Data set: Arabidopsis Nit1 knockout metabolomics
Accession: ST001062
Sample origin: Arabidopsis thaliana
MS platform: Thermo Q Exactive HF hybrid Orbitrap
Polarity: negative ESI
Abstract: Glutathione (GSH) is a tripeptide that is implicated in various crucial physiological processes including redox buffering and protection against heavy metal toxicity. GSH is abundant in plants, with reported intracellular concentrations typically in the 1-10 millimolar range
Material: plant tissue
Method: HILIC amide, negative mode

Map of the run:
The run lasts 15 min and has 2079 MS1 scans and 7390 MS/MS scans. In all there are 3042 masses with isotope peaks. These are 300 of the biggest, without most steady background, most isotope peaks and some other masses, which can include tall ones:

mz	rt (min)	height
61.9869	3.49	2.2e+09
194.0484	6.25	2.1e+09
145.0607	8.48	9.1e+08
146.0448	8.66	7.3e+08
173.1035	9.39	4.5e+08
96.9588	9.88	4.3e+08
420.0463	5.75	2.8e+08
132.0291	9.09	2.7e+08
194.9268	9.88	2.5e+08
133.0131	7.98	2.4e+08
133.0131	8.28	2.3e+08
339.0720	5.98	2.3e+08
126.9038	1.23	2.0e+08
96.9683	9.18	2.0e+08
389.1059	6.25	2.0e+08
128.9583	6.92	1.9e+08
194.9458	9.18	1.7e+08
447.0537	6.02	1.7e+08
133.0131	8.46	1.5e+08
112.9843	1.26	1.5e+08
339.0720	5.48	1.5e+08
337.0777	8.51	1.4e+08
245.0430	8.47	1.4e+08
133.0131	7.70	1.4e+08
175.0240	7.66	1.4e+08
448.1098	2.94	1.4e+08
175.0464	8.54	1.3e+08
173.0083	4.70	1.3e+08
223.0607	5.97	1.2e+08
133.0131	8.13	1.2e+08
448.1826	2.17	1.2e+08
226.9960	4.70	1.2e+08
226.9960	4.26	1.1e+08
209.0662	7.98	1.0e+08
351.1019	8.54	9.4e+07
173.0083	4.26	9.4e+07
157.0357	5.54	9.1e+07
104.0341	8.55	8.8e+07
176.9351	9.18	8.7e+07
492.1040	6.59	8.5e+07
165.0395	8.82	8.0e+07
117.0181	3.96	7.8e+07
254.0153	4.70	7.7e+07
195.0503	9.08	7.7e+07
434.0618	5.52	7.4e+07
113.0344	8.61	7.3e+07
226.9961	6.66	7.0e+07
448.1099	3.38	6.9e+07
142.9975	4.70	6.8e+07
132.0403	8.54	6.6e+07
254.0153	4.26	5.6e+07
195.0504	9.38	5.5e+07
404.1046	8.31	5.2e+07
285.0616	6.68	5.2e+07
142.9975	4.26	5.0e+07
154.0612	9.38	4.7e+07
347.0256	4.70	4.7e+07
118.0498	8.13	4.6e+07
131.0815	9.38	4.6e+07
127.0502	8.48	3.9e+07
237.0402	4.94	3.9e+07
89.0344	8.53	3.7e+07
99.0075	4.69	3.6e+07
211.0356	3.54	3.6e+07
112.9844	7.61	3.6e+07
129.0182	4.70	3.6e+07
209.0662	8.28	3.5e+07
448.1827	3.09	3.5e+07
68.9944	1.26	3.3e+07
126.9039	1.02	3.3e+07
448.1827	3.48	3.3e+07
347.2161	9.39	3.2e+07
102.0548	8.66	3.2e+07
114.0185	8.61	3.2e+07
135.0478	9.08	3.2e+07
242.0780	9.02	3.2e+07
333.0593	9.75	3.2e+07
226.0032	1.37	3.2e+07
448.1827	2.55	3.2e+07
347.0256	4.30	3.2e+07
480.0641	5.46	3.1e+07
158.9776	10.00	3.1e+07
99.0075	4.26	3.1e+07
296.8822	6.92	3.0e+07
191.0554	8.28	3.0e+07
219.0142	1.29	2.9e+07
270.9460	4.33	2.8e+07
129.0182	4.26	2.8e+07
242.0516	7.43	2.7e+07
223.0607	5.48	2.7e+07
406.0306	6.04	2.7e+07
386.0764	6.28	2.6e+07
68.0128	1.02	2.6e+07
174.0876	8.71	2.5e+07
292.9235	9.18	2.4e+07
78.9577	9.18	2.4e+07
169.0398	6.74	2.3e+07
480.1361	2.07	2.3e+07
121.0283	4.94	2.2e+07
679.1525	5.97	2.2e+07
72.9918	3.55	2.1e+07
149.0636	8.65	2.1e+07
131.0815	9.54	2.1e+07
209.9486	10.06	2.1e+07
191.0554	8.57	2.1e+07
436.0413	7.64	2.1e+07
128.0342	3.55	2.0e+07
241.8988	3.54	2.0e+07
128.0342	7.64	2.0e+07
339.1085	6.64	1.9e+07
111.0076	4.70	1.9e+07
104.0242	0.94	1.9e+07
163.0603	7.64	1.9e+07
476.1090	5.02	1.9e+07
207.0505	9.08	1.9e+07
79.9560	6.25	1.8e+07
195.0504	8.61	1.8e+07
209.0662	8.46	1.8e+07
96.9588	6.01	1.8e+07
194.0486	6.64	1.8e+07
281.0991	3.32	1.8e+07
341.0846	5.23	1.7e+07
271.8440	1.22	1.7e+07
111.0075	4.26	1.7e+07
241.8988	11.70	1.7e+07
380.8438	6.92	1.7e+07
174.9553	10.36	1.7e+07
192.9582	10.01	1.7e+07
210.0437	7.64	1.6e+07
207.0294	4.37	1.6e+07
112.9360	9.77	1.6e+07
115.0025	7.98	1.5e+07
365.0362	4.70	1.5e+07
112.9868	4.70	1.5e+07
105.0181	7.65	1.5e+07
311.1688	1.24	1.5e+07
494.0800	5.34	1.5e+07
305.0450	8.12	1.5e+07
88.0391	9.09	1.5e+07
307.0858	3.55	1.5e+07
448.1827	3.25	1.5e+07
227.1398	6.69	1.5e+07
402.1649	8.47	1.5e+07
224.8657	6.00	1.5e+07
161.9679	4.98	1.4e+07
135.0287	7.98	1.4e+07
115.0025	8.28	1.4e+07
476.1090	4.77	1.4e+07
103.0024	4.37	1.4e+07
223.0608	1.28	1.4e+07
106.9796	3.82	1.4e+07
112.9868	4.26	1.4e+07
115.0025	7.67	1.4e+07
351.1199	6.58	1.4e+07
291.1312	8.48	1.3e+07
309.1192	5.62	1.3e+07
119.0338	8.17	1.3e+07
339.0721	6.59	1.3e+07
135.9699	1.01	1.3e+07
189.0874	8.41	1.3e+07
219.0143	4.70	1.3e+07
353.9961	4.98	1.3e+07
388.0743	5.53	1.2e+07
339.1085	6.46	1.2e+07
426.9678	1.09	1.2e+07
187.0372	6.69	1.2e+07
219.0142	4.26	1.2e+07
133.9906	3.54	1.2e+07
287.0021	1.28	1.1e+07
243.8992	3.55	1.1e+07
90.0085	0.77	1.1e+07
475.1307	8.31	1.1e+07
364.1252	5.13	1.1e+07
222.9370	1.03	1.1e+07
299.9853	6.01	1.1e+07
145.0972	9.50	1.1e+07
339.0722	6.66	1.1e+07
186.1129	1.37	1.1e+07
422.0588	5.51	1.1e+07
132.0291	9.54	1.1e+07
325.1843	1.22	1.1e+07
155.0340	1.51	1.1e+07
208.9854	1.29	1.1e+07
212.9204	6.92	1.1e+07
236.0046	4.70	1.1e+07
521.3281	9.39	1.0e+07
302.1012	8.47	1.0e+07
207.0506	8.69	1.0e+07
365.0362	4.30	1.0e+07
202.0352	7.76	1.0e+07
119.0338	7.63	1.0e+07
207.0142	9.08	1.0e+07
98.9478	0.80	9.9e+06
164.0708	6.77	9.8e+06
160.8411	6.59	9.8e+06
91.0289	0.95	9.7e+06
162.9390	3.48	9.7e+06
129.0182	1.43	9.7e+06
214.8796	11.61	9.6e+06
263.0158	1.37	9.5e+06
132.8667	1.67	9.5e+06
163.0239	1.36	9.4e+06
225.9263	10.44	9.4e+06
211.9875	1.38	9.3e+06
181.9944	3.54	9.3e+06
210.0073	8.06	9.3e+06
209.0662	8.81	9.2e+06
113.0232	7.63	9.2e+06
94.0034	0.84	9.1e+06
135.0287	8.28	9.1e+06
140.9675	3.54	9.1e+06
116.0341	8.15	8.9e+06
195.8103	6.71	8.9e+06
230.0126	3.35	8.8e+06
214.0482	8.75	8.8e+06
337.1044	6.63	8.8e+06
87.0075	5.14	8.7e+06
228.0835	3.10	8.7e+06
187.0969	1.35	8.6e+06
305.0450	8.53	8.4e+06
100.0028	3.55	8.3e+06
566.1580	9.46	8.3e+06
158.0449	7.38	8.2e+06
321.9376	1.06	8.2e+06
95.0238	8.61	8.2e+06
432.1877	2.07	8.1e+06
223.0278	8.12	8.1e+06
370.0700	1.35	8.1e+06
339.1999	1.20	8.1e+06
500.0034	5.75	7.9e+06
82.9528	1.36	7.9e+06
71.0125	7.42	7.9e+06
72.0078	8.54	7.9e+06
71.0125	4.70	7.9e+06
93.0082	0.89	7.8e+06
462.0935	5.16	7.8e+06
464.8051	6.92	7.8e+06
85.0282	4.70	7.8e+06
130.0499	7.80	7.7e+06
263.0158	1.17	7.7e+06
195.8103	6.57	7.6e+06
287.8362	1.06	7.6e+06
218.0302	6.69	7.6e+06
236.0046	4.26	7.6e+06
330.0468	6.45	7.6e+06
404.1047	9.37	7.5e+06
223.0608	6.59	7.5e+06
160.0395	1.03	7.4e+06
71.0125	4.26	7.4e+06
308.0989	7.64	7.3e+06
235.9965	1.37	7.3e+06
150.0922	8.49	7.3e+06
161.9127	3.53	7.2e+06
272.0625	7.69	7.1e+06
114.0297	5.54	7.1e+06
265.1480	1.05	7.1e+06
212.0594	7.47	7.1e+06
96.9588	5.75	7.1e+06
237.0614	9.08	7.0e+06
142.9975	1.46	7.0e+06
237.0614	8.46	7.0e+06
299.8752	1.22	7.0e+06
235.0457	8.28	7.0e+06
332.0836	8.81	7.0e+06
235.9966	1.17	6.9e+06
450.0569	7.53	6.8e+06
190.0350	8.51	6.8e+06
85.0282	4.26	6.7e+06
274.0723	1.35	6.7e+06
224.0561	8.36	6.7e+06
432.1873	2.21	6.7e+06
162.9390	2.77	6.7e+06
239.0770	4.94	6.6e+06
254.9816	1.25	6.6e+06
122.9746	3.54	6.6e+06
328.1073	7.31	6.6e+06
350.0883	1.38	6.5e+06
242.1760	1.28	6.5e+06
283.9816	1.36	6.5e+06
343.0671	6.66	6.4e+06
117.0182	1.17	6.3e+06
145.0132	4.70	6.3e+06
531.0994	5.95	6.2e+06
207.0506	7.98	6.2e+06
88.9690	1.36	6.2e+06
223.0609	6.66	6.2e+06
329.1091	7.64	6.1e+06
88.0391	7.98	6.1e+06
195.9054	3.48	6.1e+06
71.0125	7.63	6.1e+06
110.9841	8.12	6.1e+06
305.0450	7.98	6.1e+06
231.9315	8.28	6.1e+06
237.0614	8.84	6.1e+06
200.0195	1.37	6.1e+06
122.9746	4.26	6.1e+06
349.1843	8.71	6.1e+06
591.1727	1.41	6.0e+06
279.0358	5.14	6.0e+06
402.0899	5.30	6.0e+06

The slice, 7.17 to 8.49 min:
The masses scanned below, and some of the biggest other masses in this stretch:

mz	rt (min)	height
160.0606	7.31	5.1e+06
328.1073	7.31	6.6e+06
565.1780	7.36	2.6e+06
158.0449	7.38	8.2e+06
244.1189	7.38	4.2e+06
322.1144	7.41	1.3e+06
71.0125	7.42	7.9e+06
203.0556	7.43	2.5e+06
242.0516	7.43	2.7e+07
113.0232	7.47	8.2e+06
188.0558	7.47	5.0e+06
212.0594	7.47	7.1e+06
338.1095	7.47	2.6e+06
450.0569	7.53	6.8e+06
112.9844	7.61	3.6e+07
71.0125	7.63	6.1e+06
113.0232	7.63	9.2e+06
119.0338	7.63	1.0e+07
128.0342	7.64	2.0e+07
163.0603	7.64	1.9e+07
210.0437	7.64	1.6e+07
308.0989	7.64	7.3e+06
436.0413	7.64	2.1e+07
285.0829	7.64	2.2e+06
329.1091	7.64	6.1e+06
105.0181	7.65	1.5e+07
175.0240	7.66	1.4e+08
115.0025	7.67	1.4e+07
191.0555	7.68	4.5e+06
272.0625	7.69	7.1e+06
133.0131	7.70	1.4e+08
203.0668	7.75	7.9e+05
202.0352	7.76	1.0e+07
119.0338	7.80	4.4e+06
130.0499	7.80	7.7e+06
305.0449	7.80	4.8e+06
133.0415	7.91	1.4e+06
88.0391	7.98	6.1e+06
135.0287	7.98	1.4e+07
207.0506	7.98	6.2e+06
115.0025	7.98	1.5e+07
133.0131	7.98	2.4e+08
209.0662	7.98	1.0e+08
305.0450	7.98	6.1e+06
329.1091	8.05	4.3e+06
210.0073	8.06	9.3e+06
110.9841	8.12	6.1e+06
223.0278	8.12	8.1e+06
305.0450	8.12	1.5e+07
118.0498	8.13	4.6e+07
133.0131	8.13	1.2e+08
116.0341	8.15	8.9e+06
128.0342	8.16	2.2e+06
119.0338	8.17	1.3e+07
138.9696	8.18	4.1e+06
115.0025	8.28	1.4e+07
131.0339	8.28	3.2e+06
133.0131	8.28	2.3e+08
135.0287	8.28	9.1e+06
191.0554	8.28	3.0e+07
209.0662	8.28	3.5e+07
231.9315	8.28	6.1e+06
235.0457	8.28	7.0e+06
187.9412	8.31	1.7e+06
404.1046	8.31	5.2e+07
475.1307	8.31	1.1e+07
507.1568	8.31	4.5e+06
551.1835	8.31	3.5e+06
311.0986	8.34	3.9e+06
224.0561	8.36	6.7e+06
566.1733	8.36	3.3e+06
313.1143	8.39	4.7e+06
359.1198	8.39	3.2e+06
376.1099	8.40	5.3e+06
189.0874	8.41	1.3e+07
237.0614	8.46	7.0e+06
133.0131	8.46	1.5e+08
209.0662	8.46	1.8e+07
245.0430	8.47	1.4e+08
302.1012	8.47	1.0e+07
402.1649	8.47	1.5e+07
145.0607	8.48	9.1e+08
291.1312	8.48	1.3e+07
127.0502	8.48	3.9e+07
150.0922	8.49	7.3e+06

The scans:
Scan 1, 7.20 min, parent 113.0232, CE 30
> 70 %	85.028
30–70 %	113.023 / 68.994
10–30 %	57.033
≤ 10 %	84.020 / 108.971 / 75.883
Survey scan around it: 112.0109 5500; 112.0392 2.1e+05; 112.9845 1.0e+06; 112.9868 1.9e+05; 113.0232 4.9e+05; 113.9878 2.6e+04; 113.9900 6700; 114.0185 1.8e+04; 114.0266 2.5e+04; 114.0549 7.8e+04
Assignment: Likely formula C5H6O3 ([M-H]-, ion C5H5O3-). Confidence 0.88. The spectrum may be mixed.
Peaks:
  m/z 113.023 precursor
  m/z 85.028 C4H5O2- (loss of CO)
  m/z 57.033 C3H5O- (loss of C2O2)
Possible structures for C5H6O3 [M-H]- (probability):
  CC1=C(O)C(=O)CO1 (22%)
  2-methyloxolane-3,4-dione, CC1OCC(=O)C1=O (6%)
  3-hydroxy-2H-pyran-5-one, O=C1C=C(O)COC1 (4%)
  not listed (68%)

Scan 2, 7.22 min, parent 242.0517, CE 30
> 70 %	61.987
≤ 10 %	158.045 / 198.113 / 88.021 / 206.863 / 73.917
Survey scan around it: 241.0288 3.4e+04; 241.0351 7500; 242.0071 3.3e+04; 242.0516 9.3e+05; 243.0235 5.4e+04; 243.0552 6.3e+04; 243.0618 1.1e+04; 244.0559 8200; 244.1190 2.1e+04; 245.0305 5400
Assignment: Tentative composition C6H12NO9-. Confidence 0.52.

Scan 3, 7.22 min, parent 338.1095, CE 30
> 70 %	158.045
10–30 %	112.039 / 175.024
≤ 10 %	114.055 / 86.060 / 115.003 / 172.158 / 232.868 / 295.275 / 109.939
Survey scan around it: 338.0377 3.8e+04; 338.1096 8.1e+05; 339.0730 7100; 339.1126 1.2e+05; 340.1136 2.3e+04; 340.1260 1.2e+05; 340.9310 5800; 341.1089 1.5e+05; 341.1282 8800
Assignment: Precursor loses C6H12O6 to 158.045. Tentative formulas, best first: C12H20NO10- 0.77; C13H24NO5S2- 0.13. Top candidate: [M-H]- of C12H21NO10. Assuming C12H20NO10-: assigned ions: 175.024 C6H7O6-, 158.045 C6H8NO4-, 115.003 C4H3O4-, 114.055 C5H8NO2-, 112.039 C5H6NO2-, 86.060 C4H8NO-. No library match.

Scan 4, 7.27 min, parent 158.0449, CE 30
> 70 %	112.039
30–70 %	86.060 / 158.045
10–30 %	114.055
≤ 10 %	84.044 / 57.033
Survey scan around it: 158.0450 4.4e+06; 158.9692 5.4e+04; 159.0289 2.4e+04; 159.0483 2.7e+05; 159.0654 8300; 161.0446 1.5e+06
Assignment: Ion formula C6H8NO4-; adduct and structure open. Confidence 1.00.
Peaks:
  m/z 158.045 precursor
  m/z 114.055 C5H8NO2- (loss of CO2)
  m/z 112.039 C5H6NO2- (loss of CH2O2)
  m/z 86.060 C4H8NO- (loss of C2O3)

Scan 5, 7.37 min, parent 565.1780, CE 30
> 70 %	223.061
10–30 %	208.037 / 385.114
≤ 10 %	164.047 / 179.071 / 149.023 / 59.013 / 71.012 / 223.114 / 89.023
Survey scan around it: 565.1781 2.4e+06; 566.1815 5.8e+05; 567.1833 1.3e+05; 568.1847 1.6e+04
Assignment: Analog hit: Sibiricose A6 | COc1cc(C=CC(=O)OC2C(O)C(CO)OC2(CO)OC2OC(CO)C(O)C(O)C2O)cc(OC)c1O | [M-H]- | delta +18.0106 | +H2O. (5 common, 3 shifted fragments) Ion formula C23H33O16-. Most simply water added: a hydrated form, or a less dehydrated ion of the same compound, position undetermined. Treat the relationship as a lead only.
Peaks:
  m/z 223.061 C11H11O5-
  m/z 149.023 C8H5O3-
  m/z 89.023 C3H5O3-
  m/z 71.012 C3H3O2-
  m/z 59.013 C2H3O2-

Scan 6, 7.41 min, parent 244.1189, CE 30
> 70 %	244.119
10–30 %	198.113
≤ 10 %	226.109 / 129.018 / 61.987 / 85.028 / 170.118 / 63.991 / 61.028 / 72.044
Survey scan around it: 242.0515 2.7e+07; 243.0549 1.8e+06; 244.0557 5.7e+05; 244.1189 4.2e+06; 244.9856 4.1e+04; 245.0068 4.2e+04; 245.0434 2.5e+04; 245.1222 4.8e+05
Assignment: Ion formula C11H18NO5-; adduct and structure open. Confidence 0.99.
Peaks:
  m/z 244.119 precursor
  m/z 198.113 C10H16NO3- (loss of CH2O2)
  m/z 170.118 C9H16NO2- (loss of C2H2O3)
  m/z 129.018 C5H5O4-
  m/z 85.028 C4H5O2-
  m/z 72.044 C3H6NO-
  m/z 61.028 C2H5O2-

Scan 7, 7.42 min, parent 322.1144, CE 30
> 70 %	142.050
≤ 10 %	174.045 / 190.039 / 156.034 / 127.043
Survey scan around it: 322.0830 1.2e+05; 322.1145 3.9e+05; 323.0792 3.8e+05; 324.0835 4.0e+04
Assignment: Tentative composition C12H20NO9-. Confidence 0.77.
Peaks:
  m/z 142.050 C6H8NO3-

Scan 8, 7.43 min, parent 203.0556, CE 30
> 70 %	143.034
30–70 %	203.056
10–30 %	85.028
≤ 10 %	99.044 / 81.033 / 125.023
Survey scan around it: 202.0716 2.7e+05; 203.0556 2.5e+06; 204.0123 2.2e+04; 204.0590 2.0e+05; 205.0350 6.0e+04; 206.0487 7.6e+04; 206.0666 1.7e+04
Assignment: Tentative composition C8H11O6-. Confidence 0.69.
Peaks:
  m/z 203.056 precursor
  m/z 143.034 C6H7O4- (loss of C2H4O2)
  m/z 85.028 C4H5O2-

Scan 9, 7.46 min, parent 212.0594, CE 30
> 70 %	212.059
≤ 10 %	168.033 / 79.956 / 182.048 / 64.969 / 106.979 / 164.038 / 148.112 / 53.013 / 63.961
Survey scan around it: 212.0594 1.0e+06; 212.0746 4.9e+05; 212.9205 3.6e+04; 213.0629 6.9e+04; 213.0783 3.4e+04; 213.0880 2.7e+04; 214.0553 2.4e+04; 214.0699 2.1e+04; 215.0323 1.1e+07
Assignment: Likely formula C6H15NO5S ([M-H]-, ion C6H14NO5S-). Confidence 0.97.
Peaks:
  m/z 212.059 precursor
  m/z 182.048 C5H12NO4S- (loss of CH2O)
  m/z 168.033 C4H10NO4S- (loss of C2H4O)
  m/z 164.038 C5H10NO3S- (loss of CH4O2)
  m/z 106.979 C2H3O3S-
  m/z 64.969 HO2S-
Possible structures for C6H15NO5S [M-H]- (probability):
  O=S(=O)(O)CCN(CCO)CCO (45%)
  CC[N+]([O-])(CCO)CCS(=O)(=O)O (in silico) (7%)
  not listed (48%)

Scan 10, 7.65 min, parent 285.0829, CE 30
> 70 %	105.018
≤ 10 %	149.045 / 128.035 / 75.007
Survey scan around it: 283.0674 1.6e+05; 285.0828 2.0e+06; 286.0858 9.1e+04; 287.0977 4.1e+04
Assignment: [M-H]- of C9H18O10; a weak lead is O=C(OC(O)C(O)C(O)C(O)C(O)CO)C(O)CO or something close to it. Confidence 0.51.
Peaks:
  m/z 149.045 C5H9O5-
  m/z 105.018 C3H5O4-
Possible structures (probability):
  O=C(OC(O)C(O)C(O)C(O)C(O)CO)C(O)CO as [M-H]- (39%)
  O=C(OCC(O)C(O)C(O)CO)C(O)CO as [M+HCOO]- (in silico) (6%)
  3-(1,2,3,4,5,6-hexahydroxyhexoxy)-2-hydroxypropanoic acid, O=C(O)C(O)COC(O)C(O)C(O)C(O)C(O)CO as [M-H]- (5%)
  not listed (50%)

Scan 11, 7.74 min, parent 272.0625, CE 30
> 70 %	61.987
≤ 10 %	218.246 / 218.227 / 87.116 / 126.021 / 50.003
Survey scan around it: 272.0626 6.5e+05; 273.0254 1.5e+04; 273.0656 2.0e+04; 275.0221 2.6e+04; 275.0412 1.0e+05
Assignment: No formula scored well. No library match.

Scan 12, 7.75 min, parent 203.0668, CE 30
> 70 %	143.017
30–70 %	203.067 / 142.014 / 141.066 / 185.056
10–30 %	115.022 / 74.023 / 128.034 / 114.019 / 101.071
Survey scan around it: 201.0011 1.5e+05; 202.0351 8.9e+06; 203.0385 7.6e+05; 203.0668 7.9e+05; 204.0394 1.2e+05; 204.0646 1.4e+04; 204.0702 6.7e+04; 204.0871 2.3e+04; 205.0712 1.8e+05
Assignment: Likely formula C7H12N2O5 ([M-H]-, ion C7H11N2O5-). Confidence 0.93. Likely class: Carboxylic acids and derivatives.
Peaks:
  m/z 203.067 precursor
  m/z 185.056 C7H9N2O4- (loss of H2O)
  m/z 142.014 C5H4NO4- (loss of C2H7NO)
  m/z 141.066 C6H9N2O2- (loss of CH2O3)
  m/z 128.034 C5H6NO3- (loss of C2H5NO2)
  m/z 114.019 C4H4NO3- (loss of C3H7NO2)
  m/z 101.071 C4H9N2O-
  m/z 74.023 C2H4NO2-
Possible structures for C7H12N2O5 [M-H]- (probability):
  5-amino-2-[(2-hydroxyacetyl)amino]-5-oxopentanoic acid, NC(=O)CCC(NC(=O)CO)C(=O)O (in silico) (7%)
  Glutamylglycine, NC(CCC(=O)NCC(=O)O)C(=O)O (6%)
  glycyl-glutamate, NCC(=O)NC(CCC(=O)O)C(=O)O (6%)
  NC(CCC(=O)O)C(=O)NCC(=O)O (4%)
  not listed (77%)

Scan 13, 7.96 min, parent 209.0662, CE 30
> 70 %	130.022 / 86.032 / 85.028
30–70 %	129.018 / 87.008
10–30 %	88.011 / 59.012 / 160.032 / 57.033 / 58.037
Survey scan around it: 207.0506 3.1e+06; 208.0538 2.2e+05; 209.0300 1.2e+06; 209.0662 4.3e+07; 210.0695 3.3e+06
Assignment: Ion formula C7H13O7-; adduct and structure open. This scan alone may not settle the call. Some main peaks are unassigned, so the spectrum may be mixed.

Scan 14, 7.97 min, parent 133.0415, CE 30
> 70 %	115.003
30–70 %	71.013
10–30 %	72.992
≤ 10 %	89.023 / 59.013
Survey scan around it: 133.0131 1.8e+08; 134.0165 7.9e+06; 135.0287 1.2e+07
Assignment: No formula scored well. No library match. The spectrum may be mixed.

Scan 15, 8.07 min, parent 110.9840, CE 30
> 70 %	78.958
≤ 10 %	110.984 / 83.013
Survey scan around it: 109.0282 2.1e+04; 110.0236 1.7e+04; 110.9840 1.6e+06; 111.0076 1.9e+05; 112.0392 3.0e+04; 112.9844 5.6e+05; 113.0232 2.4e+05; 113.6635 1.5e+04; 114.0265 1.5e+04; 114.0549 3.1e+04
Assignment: [M-H]- of CH5O4P; best candidate, uncertain: Methyl dihydrogen phosphate, COP(=O)(O)O. This scan alone may not settle the call. Confidence 0.69.
Peaks:
  m/z 110.984 precursor
  m/z 78.958 O3P- (loss of CH4O)
Possible structures for CH5O4P [M-H]- (probability):
  Methyl dihydrogen phosphate, COP(=O)(O)O (69%)
  not listed (31%)

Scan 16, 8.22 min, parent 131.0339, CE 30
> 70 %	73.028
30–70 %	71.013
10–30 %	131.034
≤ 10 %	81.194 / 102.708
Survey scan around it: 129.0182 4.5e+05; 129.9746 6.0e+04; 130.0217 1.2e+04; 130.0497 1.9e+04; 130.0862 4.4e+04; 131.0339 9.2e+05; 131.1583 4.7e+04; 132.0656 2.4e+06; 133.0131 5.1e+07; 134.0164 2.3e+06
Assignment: Ion formula C5H7O4-; adduct and structure open. Confidence 0.98.
Peaks:
  m/z 131.034 precursor
  m/z 73.028 C3H5O2- (loss of C2H2O2)
  m/z 71.013 C3H3O2- (loss of C2H4O2)

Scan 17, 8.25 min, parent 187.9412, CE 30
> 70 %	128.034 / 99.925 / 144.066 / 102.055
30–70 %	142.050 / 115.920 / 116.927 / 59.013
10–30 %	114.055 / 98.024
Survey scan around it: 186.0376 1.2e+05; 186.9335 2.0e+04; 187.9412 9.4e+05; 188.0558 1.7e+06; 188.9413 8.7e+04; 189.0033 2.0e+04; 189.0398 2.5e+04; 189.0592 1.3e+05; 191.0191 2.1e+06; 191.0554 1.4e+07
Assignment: Reads as inorganic or metal-containing ion. This scan alone may not settle the call. Confidence 0.78. The spectrum may be mixed.

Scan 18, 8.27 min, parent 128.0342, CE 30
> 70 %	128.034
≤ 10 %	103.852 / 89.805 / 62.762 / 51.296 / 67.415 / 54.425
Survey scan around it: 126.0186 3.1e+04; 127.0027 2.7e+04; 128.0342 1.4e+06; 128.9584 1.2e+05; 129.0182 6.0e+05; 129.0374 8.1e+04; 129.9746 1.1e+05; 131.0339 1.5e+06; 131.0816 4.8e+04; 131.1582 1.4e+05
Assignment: Ion formula C5H6NO3-; adduct and structure open. This scan alone may not settle the call.

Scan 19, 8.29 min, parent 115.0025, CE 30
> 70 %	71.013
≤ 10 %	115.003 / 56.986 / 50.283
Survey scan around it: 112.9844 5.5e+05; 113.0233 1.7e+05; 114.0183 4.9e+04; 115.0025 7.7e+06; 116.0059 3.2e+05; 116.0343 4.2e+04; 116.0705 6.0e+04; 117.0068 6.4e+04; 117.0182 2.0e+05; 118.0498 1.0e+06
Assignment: Likely formula C4H4O4 ([M-H]-, ion C4H3O4-). This scan alone may not settle the call. Confidence 0.78.
Peaks:
  m/z 115.003 precursor
  m/z 71.013 C3H3O2- (loss of CO2)
Possible structures for C4H4O4 [M-H]- (probability):
  Fumaric acid, O=C(O)C=CC(=O)O (33%)
  3-hydroxy-4-oxobut-2-enoic acid, O=CC(O)=CC(=O)O (3%)
  not listed (64%)

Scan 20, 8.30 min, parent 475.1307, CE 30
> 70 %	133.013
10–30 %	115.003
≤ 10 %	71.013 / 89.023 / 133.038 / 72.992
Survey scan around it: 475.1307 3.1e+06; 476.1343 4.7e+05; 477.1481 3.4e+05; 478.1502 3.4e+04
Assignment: Tentative composition C16H27O16-. Confidence 0.51.
Peaks:
  m/z 133.013 C4H5O5-
  m/z 115.003 C4H3O4-
  m/z 71.013 C3H3O2-

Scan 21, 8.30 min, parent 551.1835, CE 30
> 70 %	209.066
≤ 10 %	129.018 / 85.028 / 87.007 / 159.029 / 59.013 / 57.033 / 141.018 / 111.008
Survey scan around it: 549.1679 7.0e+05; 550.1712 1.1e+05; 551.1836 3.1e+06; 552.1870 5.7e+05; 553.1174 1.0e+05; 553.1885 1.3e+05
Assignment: Tentative formulas, best first: C30H32O8P- 0.24. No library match.

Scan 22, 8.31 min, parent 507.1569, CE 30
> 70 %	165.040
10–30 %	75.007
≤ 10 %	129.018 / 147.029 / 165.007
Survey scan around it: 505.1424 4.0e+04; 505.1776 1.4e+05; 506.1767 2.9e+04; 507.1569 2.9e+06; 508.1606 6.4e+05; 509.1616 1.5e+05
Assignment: Fragments with one fitting formula: 75.007 C2H3O3-. Tentative formulas, best first: C18H27N4O13- 0.22. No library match.

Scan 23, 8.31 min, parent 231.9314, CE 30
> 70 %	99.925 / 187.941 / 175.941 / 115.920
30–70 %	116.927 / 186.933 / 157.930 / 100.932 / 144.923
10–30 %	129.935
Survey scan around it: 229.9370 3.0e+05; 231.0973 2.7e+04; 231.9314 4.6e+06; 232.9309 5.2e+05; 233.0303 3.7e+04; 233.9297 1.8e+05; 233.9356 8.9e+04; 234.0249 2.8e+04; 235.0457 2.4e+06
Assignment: Reads as inorganic or metal-containing ion. Confidence 0.80.

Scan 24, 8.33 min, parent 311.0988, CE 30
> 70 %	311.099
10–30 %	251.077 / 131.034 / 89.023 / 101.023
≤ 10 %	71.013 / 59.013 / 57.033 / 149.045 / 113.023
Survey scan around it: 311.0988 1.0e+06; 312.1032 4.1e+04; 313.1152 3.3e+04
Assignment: Ion formula C11H19O10-; adduct and structure open. Confidence 1.00.
Peaks:
  m/z 311.099 precursor
  m/z 149.045 C5H9O5-
  m/z 131.034 C5H7O4-
  m/z 113.023 C5H5O3-
  m/z 101.023 C4H5O3-
  m/z 89.023 C3H5O3-
  m/z 71.013 C3H3O2-
  m/z 59.013 C2H3O2-
  m/z 57.033 C3H5O-

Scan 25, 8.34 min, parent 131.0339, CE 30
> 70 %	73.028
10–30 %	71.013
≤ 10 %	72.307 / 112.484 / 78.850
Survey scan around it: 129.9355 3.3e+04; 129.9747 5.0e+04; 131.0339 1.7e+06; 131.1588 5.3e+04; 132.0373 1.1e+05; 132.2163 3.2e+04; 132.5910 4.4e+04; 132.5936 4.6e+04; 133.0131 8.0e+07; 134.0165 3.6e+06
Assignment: Ion formula C5H7O4-; adduct and structure open. Confidence 0.98.
Peaks:
  m/z 73.028 C3H5O2- (loss of C2H2O2)
  m/z 71.013 C3H3O2- (loss of C2H4O2)

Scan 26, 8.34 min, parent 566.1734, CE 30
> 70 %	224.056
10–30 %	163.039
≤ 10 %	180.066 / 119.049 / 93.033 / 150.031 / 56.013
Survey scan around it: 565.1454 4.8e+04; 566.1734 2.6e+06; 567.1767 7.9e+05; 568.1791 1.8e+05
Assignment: Tentative formulas, best first: C22H32NO16- 0.56. Assuming C22H32NO16-: assigned ions: 224.056 C10H10NO5-, 180.066 C9H10NO3-, 163.039 C9H7O3-, 119.049 C8H7O-. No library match.

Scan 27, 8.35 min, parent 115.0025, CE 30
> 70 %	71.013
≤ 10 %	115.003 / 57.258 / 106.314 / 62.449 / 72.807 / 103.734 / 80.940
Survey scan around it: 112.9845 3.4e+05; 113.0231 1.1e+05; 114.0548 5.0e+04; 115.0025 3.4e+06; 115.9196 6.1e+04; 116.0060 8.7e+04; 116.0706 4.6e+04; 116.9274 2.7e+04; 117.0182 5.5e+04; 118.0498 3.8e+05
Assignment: Likely formula C4H4O4 ([M-H]-, ion C4H3O4-). This scan alone may not settle the call. Confidence 0.84.
Peaks:
  m/z 115.003 precursor
  m/z 71.013 C3H3O2- (loss of CO2)

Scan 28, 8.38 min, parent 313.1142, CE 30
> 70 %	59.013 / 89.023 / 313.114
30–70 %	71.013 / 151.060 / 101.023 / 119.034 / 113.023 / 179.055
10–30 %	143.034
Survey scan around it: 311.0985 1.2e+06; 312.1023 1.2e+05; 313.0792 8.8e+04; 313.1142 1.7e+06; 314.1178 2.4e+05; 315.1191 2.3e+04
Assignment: Precursor loses C6H10O5 to 151.060. Tentative formulas, best first: C11H21O10- 0.59; C12H17N4O6- 0.37. Assuming C11H21O10-: fragments: 179.055 C6H11O6-, 151.060 C5H11O5-, 143.034 C6H7O4-, 119.034 C4H7O4-, 113.023 C5H5O3-, 101.023 C4H5O3-, 89.023 C3H5O3-, 71.013 C3H3O2-, 59.013 C2H3O2-. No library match.

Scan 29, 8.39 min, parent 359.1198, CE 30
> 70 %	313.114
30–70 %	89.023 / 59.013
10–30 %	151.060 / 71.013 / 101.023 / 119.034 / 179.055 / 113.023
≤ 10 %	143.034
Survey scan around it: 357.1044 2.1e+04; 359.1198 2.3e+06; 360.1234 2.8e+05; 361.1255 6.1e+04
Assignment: Ion formula C12H23O12-; adduct and structure open. Confidence 0.98.
Peaks:
  m/z 179.055 C6H11O6-
  m/z 151.060 C5H11O5-
  m/z 143.034 C6H7O4-
  m/z 119.034 C4H7O4-
  m/z 113.023 C5H5O3-
  m/z 101.023 C4H5O3-
  m/z 89.023 C3H5O3-
  m/z 71.013 C3H3O2-
  m/z 59.013 C2H3O2-

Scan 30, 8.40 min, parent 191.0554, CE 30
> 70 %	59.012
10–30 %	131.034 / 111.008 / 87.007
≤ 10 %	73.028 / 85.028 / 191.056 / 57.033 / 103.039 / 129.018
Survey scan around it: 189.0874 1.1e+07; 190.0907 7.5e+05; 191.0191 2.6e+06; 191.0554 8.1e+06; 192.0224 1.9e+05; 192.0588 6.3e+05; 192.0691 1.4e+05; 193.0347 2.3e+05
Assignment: Level 3: related to the [M-H]- ion of Rhamnose, CC1OC(O)C(O)C(O)C1O, with +CO (+27.9949 Da). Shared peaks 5, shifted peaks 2. Likely C7H12O6, observed as [M-H]-. The formula is firmer than the structure.
Peaks:
  m/z 191.056 precursor
  m/z 131.034 C5H7O4- (loss of C2H4O2)
  m/z 129.018 C5H5O4- (loss of C2H6O2)
  m/z 111.008 C5H3O3-
  m/z 103.039 C4H7O3- (loss of C3H4O3)
  m/z 87.007 C3H3O3-
  m/z 85.028 C4H5O2-
  m/z 73.028 C3H5O2-
  m/z 59.012 C2H3O2-
  m/z 57.033 C3H5O-

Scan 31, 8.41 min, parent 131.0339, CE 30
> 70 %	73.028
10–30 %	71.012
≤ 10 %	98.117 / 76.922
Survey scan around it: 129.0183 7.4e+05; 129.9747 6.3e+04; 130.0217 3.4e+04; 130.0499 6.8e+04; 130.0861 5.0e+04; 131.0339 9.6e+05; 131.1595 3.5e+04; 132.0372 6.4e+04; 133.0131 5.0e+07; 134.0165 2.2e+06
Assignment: Appears at about the same time as scan 30, whose fragments include this mass, so it may be a piece formed before the scan. Without that clue: Ion formula C5H7O4-; adduct and structure open. Confidence 0.92.
Peaks:
  m/z 73.028 C3H5O2- (loss of C2H2O2)
  m/z 71.012 C3H3O2- (loss of C2H4O2)

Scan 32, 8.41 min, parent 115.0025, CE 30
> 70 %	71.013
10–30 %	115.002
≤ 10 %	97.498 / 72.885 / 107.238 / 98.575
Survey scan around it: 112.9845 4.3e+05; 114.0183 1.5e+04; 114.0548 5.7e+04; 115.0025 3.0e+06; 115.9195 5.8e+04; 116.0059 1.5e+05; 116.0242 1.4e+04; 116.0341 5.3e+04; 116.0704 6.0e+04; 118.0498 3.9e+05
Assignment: Likely formula C4H4O4 ([M-H]-, ion C4H3O4-). This scan alone may not settle the call. Confidence 0.77.
Peaks:
  m/z 115.002 precursor
  m/z 71.013 C3H3O2- (loss of CO2)
Possible structures for C4H4O4 [M-H]- (probability):
  Fumaric acid, O=C(O)C=CC(=O)O (14%)
  not listed (86%)

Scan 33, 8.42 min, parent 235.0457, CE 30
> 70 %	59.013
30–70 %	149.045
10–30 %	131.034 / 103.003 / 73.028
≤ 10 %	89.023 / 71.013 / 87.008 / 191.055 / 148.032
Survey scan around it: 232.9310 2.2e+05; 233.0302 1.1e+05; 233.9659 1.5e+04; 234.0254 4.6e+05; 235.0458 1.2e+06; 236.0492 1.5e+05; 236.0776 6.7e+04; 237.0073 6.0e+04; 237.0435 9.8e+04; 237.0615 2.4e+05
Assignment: Level 3: related to the [M-H]- ion of 4-[(E)-3-(3,4-dihydroxyphenyl)prop-2-enoyl]oxy-2,3-dihydroxy-2-methylbutanoic acid, CC(O)(C(=O)O)C(O)COC(=O)C=Cc1ccc(O)c(O)c1, with -C6H4 (-76.0313 Da). 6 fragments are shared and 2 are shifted. Formula C8H12O8, [M-H]-. The formula is firmer than the structure.
Peaks:
  m/z 149.045 C5H9O5- (loss of C3H2O3)
  m/z 131.034 C5H7O4-
  m/z 103.003 C3H3O4-
  m/z 89.023 C3H5O3-
  m/z 87.008 C3H3O3-
  m/z 73.028 C3H5O2-
  m/z 71.013 C3H3O2-
  m/z 59.013 C2H3O2-

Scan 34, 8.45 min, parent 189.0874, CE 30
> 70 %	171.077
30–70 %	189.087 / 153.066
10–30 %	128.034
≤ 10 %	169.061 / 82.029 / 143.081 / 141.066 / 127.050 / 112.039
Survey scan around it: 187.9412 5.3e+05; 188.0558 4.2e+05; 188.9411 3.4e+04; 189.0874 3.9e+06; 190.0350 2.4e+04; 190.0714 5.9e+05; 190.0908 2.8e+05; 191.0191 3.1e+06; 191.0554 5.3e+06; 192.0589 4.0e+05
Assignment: Ion formula C7H13N2O4-; adduct and structure open. Confidence 1.00. Likely class: Carboxylic acids and derivatives.
Peaks:
  m/z 189.087 precursor
  m/z 171.077 C7H11N2O3- (loss of H2O)
  m/z 153.066 C7H9N2O2- (loss of 2 H2O)
  m/z 143.081 C6H11N2O2- (loss of CH2O2)
  m/z 128.034 C5H6NO3- (loss of C2H7NO)
  m/z 82.029 C4H4NO-

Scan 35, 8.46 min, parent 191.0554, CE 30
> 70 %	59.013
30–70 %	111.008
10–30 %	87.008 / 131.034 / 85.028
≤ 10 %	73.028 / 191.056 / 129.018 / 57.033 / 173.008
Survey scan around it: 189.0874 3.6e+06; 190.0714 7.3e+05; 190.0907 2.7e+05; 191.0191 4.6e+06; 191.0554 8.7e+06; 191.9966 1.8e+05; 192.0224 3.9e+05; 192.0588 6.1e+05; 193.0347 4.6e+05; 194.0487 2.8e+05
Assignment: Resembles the [M-H]- spectrum of Rhamnose (CC1OC(O)C(O)C(O)C1O, m/z 163.0612); the precursor differs by +CO. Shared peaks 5, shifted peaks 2. So [M-H]- of C7H12O6. The formula is firmer than the structure.
Peaks:
  m/z 191.056 precursor
  m/z 131.034 C5H7O4- (loss of C2H4O2)
  m/z 129.018 C5H5O4- (loss of C2H6O2)
  m/z 111.008 C5H3O3-
  m/z 87.008 C3H3O3-
  m/z 85.028 C4H5O2-
  m/z 73.028 C3H5O2-
  m/z 59.013 C2H3O2-
  m/z 57.033 C3H5O-

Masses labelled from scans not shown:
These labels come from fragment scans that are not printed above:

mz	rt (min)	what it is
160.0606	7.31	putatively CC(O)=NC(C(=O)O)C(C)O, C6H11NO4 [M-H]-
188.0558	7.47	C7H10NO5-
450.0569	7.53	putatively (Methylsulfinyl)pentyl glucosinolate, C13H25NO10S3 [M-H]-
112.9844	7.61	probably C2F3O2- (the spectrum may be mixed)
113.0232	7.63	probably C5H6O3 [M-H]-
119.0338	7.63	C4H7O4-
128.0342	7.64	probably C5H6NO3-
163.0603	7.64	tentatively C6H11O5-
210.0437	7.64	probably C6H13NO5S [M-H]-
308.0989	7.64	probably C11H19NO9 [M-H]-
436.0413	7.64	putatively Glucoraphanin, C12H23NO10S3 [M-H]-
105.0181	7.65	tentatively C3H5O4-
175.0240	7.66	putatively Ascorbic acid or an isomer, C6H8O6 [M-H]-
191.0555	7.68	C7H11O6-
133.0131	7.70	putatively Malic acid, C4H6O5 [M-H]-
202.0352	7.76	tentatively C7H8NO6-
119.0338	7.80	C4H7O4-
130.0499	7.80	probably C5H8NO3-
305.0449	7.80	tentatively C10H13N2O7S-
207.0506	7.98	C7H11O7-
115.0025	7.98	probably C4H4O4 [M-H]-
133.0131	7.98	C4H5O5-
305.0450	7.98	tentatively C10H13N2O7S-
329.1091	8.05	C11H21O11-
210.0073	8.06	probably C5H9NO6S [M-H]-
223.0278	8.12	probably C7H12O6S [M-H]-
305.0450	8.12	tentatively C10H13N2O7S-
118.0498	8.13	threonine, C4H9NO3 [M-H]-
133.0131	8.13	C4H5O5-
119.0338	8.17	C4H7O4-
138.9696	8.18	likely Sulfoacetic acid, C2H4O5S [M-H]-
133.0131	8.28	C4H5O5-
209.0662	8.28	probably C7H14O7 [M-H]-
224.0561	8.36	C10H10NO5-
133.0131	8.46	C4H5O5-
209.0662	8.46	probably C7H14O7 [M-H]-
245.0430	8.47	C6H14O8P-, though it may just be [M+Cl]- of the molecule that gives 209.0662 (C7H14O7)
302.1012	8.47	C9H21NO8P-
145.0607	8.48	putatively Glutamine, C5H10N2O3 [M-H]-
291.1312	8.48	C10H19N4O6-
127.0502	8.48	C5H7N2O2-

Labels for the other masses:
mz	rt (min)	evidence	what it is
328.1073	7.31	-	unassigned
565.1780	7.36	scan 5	C23H33O16-
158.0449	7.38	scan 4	C6H8NO4-
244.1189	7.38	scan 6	C11H18NO5-
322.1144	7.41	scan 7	tentatively C12H20NO9-
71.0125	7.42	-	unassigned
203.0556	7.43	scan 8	tentatively C8H11O6-
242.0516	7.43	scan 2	tentatively C6H12NO9-
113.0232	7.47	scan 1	probably C5H6O3 [M-H]- (the spectrum may be mixed)
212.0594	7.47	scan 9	probably C6H15NO5S [M-H]-
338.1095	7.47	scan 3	unassigned
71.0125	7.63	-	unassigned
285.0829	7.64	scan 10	tentatively O=C(OC(O)C(O)C(O)C(O)C(O)CO)C(O)CO or an isomer, C9H18O10 [M-H]-
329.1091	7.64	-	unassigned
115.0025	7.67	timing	probably [M-H-H2O]- of the molecule that gives 133.0131 (putatively Malic acid)
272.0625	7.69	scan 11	unassigned
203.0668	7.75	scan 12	probably C7H12N2O5 [M-H]-
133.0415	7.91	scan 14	unassigned
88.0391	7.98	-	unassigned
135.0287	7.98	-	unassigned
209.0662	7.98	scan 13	probably C7H13O7- (the spectrum may be mixed)
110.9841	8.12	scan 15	tentatively Methyl dihydrogen phosphate, CH5O4P [M-H]-
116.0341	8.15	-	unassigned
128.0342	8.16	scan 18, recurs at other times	probably C5H6NO3- (perhaps background, or a peak's tail)
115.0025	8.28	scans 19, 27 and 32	probably C4H4O4 [M-H]-
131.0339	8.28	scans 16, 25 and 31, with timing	C5H7O4-, probably an in-source fragment of the molecule that gives 235.0457 (C8H12O8)
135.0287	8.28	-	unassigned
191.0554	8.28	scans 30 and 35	probably C7H12O6 [M-H]-
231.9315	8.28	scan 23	probably an inorganic or metal-containing ion
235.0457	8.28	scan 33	probably C8H12O8 [M-H]-
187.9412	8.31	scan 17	probably an inorganic or metal-containing ion
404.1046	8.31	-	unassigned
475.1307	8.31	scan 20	tentatively C16H27O16-
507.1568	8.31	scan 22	unassigned
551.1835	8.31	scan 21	unassigned
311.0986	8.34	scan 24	C11H19O10-
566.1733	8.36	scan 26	unassigned
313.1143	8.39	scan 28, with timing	probably [M-H]- of the molecule that gives 359.1198 (C11H22O10)
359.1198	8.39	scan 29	C12H23O12-, which with 313.1143 and 376.1099 fits [M+HCOO]- of C11H22O10
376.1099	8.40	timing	probably [M+NO3]- of the molecule that gives 359.1198 (C11H22O10)
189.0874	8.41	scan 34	C7H13N2O4-
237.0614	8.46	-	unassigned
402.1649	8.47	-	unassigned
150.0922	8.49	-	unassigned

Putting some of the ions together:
- At 7.70 min, 2 masses probably come from one molecule, putatively Malic acid (C4H6O5): 133.0131 [M-H]- and 115.0025 [M-H-H2O]-.
- At 8.28 min, 2 masses probably come from one molecule, C8H12O8: 235.0457 [M-H]- and 131.0339 fragment.
- At 8.39 min, 3 masses probably come from one molecule, C11H22O10: 359.1198 [M+HCOO]-, 313.1143 [M-H]- and 376.1099 [M+NO3]-.